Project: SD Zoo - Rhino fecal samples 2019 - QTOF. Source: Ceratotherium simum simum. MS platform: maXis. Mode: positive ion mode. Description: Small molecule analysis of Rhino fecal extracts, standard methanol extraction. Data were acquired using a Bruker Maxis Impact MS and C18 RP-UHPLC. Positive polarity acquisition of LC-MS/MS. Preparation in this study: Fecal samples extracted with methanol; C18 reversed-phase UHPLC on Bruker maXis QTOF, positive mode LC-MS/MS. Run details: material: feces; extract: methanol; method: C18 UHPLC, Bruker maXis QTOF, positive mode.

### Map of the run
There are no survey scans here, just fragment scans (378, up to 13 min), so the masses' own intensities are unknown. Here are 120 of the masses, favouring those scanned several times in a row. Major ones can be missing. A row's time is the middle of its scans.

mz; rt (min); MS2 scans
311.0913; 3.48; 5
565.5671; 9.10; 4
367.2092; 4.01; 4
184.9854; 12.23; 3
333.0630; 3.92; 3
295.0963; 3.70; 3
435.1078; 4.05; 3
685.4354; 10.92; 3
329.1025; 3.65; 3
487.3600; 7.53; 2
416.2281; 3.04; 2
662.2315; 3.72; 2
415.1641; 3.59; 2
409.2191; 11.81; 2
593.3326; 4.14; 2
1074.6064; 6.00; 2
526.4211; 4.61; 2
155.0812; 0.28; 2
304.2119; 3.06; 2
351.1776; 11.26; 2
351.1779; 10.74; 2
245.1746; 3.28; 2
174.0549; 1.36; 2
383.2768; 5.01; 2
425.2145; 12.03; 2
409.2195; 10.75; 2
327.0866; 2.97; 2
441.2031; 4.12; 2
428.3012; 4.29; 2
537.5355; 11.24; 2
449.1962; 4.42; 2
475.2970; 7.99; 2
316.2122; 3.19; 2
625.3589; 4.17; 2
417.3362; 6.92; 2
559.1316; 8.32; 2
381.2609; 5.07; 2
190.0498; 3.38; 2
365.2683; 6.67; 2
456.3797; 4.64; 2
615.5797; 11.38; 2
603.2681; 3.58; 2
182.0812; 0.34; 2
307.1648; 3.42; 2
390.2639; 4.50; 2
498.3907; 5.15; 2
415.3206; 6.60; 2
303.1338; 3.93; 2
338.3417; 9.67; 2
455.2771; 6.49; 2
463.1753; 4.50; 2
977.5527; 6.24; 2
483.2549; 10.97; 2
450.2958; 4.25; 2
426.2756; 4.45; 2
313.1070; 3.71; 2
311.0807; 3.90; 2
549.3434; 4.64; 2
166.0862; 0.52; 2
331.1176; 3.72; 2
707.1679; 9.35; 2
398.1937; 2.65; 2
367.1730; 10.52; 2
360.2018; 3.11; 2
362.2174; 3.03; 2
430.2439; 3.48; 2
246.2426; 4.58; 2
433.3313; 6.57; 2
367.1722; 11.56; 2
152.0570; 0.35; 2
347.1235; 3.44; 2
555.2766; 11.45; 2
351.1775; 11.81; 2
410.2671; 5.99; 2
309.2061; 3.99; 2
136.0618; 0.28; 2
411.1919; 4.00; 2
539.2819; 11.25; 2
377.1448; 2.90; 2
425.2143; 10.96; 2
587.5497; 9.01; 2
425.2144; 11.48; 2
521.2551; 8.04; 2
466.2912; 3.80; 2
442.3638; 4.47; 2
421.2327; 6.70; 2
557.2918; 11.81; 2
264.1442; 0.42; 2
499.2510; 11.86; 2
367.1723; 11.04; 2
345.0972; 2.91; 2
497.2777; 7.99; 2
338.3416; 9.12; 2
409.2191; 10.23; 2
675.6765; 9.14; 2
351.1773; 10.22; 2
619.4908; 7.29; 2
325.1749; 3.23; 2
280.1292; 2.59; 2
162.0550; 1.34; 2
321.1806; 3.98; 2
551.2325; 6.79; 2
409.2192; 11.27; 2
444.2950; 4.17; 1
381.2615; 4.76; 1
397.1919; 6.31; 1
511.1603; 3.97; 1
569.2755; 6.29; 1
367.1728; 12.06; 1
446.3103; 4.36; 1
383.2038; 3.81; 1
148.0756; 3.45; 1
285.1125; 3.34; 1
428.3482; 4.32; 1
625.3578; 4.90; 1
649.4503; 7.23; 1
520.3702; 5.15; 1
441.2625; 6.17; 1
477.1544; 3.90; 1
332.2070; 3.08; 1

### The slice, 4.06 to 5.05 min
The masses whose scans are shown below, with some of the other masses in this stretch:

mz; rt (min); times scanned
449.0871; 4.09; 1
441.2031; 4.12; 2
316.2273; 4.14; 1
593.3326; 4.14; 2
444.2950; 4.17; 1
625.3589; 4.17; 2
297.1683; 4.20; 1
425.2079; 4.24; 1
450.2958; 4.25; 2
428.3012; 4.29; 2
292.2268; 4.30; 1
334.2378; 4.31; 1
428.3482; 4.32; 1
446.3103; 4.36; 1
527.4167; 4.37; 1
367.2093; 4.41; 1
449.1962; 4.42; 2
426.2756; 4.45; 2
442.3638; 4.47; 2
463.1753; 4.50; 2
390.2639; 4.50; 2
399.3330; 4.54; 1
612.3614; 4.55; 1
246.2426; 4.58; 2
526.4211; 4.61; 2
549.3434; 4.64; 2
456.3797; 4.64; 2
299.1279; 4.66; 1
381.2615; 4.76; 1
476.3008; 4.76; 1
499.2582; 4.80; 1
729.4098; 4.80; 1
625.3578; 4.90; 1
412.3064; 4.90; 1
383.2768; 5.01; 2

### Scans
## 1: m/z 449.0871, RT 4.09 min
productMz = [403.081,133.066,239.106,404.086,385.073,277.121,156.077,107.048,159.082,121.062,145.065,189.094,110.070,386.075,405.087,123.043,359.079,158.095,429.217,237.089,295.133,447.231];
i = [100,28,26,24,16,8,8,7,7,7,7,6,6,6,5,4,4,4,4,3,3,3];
Best ion formula, uncertain: C24H17O9+.
Annotated peaks:
  m/z 403.081 C23H15O7+ (loss of CH2O2)
  m/z 145.065 C10H9O+
  m/z 133.066 C9H9O+
  m/z 123.043 C7H7O2+
  m/z 107.048 C7H7O+

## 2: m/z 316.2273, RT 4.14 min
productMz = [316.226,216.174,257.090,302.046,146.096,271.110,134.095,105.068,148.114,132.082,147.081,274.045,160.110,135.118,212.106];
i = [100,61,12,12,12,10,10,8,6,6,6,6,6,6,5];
Likely formula C20H29NO2 ([M+H]+, ion C20H30NO2+). A better scan would help confirm this.
Annotated peaks:
  m/z 316.226 C20H30NO2+ precursor
  m/z 216.174 C15H22N+ (loss of C5H8O2)
  m/z 147.081 C10H11O+ (loss of C10H19NO)
  m/z 146.096 C10H12N+ (loss of C10H18O2)

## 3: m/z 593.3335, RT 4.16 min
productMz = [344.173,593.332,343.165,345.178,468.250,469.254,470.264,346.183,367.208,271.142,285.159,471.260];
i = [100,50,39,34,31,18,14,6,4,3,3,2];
Likely formula C33H44N4O6 ([M+H]+, ion C33H45N4O6+).
Annotated peaks:
  m/z 593.332 C33H45N4O6+ precursor
  m/z 470.264 C26H36N3O5+ (loss of C7H9NO)
  m/z 468.250 C26H34N3O5+ (loss of C7H11NO)
  m/z 344.173 C19H24N2O4+•
  m/z 343.165 C19H23N2O4+
Possible structures for C33H44N4O6 [M+H]+ (probability):
  CCC1=C(C)C(=O)NC1CC1=NC(=Cc2[nH]c(CC3NC(=O)C(CC)C3C)c(C)c2CCC(=O)O)C(CCC(=O)O)=C1C (in silico) (0.12)
  CCC=C(C)C(Cc1[nH]c(C=C2N=C(CC3NC(=O)C(C)=C3CC)C(C)=C2CCC(=O)O)c(CCC(=O)O)c1C)NC=O (0.04)
  not listed (0.84)

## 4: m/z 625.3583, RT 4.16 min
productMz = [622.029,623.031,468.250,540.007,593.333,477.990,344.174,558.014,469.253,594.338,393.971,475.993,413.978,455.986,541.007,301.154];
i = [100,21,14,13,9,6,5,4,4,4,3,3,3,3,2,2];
The ion is C34H49N4O7+. A better scan would help confirm this. Much of the strong signal is not assigned to this ion.

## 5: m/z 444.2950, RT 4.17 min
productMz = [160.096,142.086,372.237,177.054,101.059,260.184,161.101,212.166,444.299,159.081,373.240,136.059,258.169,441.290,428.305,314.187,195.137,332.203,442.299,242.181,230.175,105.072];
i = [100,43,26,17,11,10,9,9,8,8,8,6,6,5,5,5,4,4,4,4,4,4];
Best ion formula, uncertain: C23H42NO7+. A better scan would help confirm this.
Annotated peaks:
  m/z 444.299 C23H42NO7+ precursor
  m/z 372.237 C19H34NO6+ (loss of C4H8O)
  m/z 258.169 C13H24NO4+ (loss of C10H18O3)
  m/z 230.175 C12H24NO3+
  m/z 195.137 C12H19O2+
  m/z 177.054 C10H9O3+
  m/z 160.096 C7H14NO3+
  m/z 159.081 C11H11O+
  m/z 142.086 C7H12NO2+
  m/z 101.059 C5H9O2+

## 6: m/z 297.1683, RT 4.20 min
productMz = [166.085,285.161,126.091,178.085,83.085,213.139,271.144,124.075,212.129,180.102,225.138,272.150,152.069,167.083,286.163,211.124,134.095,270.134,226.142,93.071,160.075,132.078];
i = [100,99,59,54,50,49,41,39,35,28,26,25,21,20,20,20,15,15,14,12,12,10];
Small ions: 126.091 C7H12NO+, 124.075 C7H10NO+, 83.085 C6H11+.

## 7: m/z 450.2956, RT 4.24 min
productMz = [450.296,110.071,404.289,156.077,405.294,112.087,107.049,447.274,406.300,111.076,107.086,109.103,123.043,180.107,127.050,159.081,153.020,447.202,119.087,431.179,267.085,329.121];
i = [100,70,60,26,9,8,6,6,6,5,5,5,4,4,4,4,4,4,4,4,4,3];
Likely formula C24H39N3O5 ([M+H]+, ion C24H40N3O5+).
Annotated peaks:
  m/z 450.296 C24H40N3O5+ precursor
  m/z 404.289 C23H38N3O3+ (loss of CH2O2)
  m/z 156.077 C6H10N3O2+
  m/z 127.050 C5H7N2O2+
  m/z 123.043 C7H7O2+
  m/z 112.087 C5H10N3+
  m/z 110.071 C5H8N3+
  m/z 107.086 C8H11+
  m/z 107.049 C7H7O+

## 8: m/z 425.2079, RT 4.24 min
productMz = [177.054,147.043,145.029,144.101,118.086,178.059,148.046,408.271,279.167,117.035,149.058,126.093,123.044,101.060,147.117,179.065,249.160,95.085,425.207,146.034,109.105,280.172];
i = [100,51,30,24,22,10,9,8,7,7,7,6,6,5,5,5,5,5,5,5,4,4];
Small ions: 144.101 C7H14NO2+, 123.044 C7H7O2+, 118.086 C5H12NO2+, 101.060 C5H9O2+.

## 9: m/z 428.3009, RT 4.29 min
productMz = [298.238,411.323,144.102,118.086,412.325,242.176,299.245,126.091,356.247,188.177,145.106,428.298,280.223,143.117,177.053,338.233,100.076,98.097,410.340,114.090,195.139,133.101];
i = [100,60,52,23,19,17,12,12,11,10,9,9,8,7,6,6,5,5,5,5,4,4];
Best ion formula, uncertain: C23H42NO6+.
Annotated peaks:
  m/z 428.298 C23H42NO6+ precursor
  m/z 338.233 C19H32NO4+ (loss of C4H10O2)
  m/z 298.238 C17H32NO3+ (loss of C6H10O3)
  m/z 195.139 C12H19O2+
  m/z 144.102 C7H14NO2+
  m/z 126.091 C7H12NO+
  m/z 118.086 C5H12NO2+
  m/z 100.076 C5H10NO+
  m/z 98.097 C6H12N+

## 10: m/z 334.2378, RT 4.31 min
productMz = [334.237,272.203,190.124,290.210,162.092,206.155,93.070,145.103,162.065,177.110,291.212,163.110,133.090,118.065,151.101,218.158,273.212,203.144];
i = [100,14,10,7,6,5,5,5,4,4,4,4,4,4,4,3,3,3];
Best ion formula, uncertain: C20H32NO3+.

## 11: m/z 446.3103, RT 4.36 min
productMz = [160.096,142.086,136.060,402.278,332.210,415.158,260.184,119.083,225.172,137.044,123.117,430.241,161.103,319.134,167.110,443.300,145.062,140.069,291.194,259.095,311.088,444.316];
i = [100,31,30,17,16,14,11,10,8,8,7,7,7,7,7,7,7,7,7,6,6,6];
Small ions: 160.096 C7H14NO3+, 142.086 C7H12NO2+.

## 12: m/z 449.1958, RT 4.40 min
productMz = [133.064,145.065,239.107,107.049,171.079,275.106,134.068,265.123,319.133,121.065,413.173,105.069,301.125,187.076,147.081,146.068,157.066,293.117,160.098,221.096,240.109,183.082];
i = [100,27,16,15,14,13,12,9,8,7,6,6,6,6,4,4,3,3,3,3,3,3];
Likely formula C27H28O6 ([M+H]+, ion C27H29O6+).
Annotated peaks:
  m/z 413.173 C27H25O4+ (loss of 2 H2O)
  m/z 319.133 C21H19O3+ (loss of C6H10O3)
  m/z 275.106 C19H15O2+ (loss of C8H14O4)
  m/z 265.123 C18H17O2+ (loss of C9H12O4)
  m/z 239.107 C16H15O2+
  m/z 187.076 C12H11O2+
  m/z 171.079 C12H11O+
  m/z 147.081 C10H11O+
  m/z 145.065 C10H9O+
  m/z 133.064 C9H9O+
  m/z 121.065 C8H9O+
  m/z 107.049 C7H7O+
  m/z 105.069 C8H9+

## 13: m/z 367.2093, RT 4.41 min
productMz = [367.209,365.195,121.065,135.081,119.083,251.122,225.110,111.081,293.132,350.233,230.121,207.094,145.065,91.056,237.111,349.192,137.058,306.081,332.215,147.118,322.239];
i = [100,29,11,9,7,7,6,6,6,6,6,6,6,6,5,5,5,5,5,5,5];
The ion is C18H32NaO6+. A better scan would help confirm this.

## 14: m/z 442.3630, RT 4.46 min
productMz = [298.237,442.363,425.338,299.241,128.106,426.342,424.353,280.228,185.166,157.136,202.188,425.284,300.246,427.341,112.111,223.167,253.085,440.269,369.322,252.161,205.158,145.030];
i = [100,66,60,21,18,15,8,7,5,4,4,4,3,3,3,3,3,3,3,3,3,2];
Likely formula C24H47N3O4 ([M+H]+, ion C24H48N3O4+). Likely class: Fatty Acyls.
Annotated peaks:
  m/z 442.363 C24H48N3O4+ precursor
  m/z 425.338 C24H45N2O4+ (loss of NH3)
  m/z 424.353 C24H46N3O3+ (loss of H2O)
  m/z 298.237 C17H32NO3+ (loss of C7H16N2O)
  m/z 280.228 C17H30NO2+ (loss of C7H18N2O2)
  m/z 128.106 C7H14NO+

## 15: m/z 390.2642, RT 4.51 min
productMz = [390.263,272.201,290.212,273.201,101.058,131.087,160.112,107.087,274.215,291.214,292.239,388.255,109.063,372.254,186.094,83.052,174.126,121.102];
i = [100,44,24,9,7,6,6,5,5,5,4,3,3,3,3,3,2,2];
The ion is C23H36NO4+. A better scan would help confirm this.

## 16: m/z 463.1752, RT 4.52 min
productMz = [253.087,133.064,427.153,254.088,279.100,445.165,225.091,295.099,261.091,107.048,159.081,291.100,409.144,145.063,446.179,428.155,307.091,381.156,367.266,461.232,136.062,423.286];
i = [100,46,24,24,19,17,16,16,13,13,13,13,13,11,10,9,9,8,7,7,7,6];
Neutral losses: H2O to 445.165, 2 H2O to 427.153, 3 H2O to 409.144.

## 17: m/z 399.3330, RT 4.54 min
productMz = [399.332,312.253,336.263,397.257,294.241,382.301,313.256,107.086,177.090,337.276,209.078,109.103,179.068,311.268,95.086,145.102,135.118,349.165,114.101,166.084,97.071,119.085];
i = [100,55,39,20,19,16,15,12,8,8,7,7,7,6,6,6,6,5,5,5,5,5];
Likely formula C21H42N4O3 ([M+H]+, ion C21H43N4O3+). A better scan would help confirm this.
Annotated peaks:
  m/z 399.332 C21H43N4O3+ precursor
  m/z 336.263 C19H34N3O2+
  m/z 312.253 C18H34NO3+ (loss of C3H9N3)
  m/z 311.268 C18H35N2O2+ (loss of C3H8N2O)
  m/z 294.241 C16H30N4O+•
  m/z 177.090 C9H11N3O+•
  m/z 145.102 C11H13+
  m/z 119.085 C9H11+
  m/z 107.086 C8H11+
  m/z 95.086 C7H11+

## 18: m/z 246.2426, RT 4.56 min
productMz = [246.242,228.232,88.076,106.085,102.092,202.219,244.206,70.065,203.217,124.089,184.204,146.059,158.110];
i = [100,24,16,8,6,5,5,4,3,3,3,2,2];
The ion is C14H32NO2+. A better scan would help confirm this.
Annotated peaks:
  m/z 246.242 C14H32NO2+ precursor
  m/z 228.232 C14H30NO+ (loss of H2O)
  m/z 106.085 C4H12NO2+ (loss of C10H20)
  m/z 102.092 C5H12NO+ (loss of C9H20O)
  m/z 88.076 C4H10NO+ (loss of C10H22O)
  m/z 70.065 C4H8N+

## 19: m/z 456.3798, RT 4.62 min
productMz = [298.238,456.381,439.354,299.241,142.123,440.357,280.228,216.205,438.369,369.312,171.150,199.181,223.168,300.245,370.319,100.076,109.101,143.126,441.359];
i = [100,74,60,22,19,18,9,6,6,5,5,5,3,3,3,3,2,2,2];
Likely formula C25H49N3O4 ([M+H]+, ion C25H50N3O4+).
Annotated peaks:
  m/z 456.381 C25H50N3O4+ precursor
  m/z 438.369 C25H48N3O3+ (loss of H2O)
  m/z 369.312 C21H41N2O3+ (loss of C4H9NO)
  m/z 298.238 C17H32NO3+ (loss of C8H18N2O)
  m/z 199.181 C11H23N2O+
  m/z 171.150 C9H19N2O+
  m/z 142.123 C8H16NO+

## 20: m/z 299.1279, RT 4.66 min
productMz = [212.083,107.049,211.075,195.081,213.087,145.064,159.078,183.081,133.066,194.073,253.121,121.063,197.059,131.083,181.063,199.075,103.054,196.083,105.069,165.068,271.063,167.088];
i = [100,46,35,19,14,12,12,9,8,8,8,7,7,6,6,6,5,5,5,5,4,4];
Best ion formula, uncertain: C18H19O4+. This ion alone may not settle the call.
Annotated peaks:
  m/z 253.121 C17H17O2+ (loss of CH2O2)
  m/z 212.083 C14H12O2+•
  m/z 211.075 C14H11O2+ (loss of C4H8O2)
  m/z 199.075 C13H11O2+ (loss of C5H8O2)
  m/z 197.059 C13H9O2+ (loss of C5H10O2)
  m/z 195.081 C14H11O+ (loss of C4H8O3)
  m/z 183.081 C13H11O+ (loss of C5H8O3)
  m/z 145.064 C10H9O+ (loss of C8H10O3)
  m/z 107.049 C7H7O+ (loss of C11H12O3)
  m/z 105.069 C8H9+ (loss of C10H10O4)
  m/z 103.054 C8H7+ (loss of C10H12O4)

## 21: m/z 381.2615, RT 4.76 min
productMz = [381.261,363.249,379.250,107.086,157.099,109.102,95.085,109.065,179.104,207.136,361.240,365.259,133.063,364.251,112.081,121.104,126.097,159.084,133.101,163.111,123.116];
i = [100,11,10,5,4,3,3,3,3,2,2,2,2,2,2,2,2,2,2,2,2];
Best ion formula, uncertain: C20H38NaO5+.
Annotated peaks:
  m/z 381.261 C20H38NaO5+ precursor
  m/z 363.249 C20H36NaO4+ (loss of H2O)
  m/z 207.136 C11H20NaO2+ (loss of C9H18O3)
  m/z 179.104 C9H16NaO2+
  m/z 163.111 C11H15O+
  m/z 133.101 C10H13+
  m/z 123.116 C9H15+
  m/z 109.065 C7H9O+
  m/z 107.086 C8H11+
  m/z 95.085 C7H11+

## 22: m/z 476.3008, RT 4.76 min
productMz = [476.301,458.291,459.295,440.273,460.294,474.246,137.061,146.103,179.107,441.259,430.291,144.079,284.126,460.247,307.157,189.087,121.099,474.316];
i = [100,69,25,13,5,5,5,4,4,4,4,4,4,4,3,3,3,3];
The ion is C27H42NO6+. A better scan would help confirm this.
Annotated peaks:
  m/z 476.301 C27H42NO6+ precursor
  m/z 458.291 C27H40NO5+ (loss of H2O)
  m/z 179.107 C11H15O2+

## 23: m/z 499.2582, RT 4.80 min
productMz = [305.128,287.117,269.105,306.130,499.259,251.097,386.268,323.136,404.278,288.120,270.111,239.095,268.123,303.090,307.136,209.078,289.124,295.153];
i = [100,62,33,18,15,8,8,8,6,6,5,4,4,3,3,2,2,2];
Formula candidates: C23H39N4O6S+, score 0.19.

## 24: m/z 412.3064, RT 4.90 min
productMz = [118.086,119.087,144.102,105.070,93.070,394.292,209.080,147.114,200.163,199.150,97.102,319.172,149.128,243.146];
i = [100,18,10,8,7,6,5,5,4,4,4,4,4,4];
Best ion formula, uncertain: C23H42NO5+. A better scan would help confirm this.
Annotated peaks:
  m/z 209.080 C11H13O4+
  m/z 144.102 C7H14NO2+
  m/z 118.086 C5H12NO2+
  m/z 105.070 C8H9+
  m/z 93.070 C7H9+

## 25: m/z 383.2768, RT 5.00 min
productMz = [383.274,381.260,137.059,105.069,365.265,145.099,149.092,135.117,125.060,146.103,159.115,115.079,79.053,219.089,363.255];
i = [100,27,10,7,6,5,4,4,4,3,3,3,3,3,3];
Best ion formula, uncertain: C20H40NaO5+.

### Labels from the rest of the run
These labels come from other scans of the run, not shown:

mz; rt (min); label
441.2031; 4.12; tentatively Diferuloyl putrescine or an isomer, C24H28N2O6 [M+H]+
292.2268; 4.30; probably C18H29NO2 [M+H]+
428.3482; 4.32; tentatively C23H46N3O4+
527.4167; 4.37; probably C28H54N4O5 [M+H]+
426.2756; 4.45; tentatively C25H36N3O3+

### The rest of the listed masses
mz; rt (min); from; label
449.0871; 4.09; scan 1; tentatively C24H17O9+
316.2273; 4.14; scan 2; probably C20H29NO2 [M+H]+
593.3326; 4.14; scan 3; probably C33H44N4O6 [M+H]+
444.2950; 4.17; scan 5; tentatively C23H42NO7+
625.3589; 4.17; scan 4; probably C34H49N4O7+ (the spectrum may be mixed)
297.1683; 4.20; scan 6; unlabelled
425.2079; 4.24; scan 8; unlabelled
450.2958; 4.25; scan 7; probably C24H39N3O5 [M+H]+
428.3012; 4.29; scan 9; tentatively C23H42NO6+
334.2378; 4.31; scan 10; tentatively C20H32NO3+
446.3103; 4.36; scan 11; unlabelled
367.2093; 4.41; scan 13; probably C18H32NaO6+
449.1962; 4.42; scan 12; probably C27H28O6 [M+H]+
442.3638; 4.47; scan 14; probably C24H47N3O4 [M+H]+
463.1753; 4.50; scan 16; unlabelled
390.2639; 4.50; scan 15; probably C23H36NO4+
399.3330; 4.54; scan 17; probably C21H42N4O3 [M+H]+
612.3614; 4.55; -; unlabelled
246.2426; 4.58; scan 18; probably C14H32NO2+
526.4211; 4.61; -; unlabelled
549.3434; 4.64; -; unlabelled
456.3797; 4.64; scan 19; probably C25H49N3O4 [M+H]+
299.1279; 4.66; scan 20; tentatively C18H19O4+
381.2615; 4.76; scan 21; tentatively C20H38NaO5+
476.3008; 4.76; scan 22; probably C27H42NO6+
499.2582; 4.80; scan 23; unlabelled
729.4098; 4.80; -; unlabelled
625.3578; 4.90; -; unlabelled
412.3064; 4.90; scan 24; tentatively C23H42NO5+
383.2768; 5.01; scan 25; tentatively C20H40NaO5+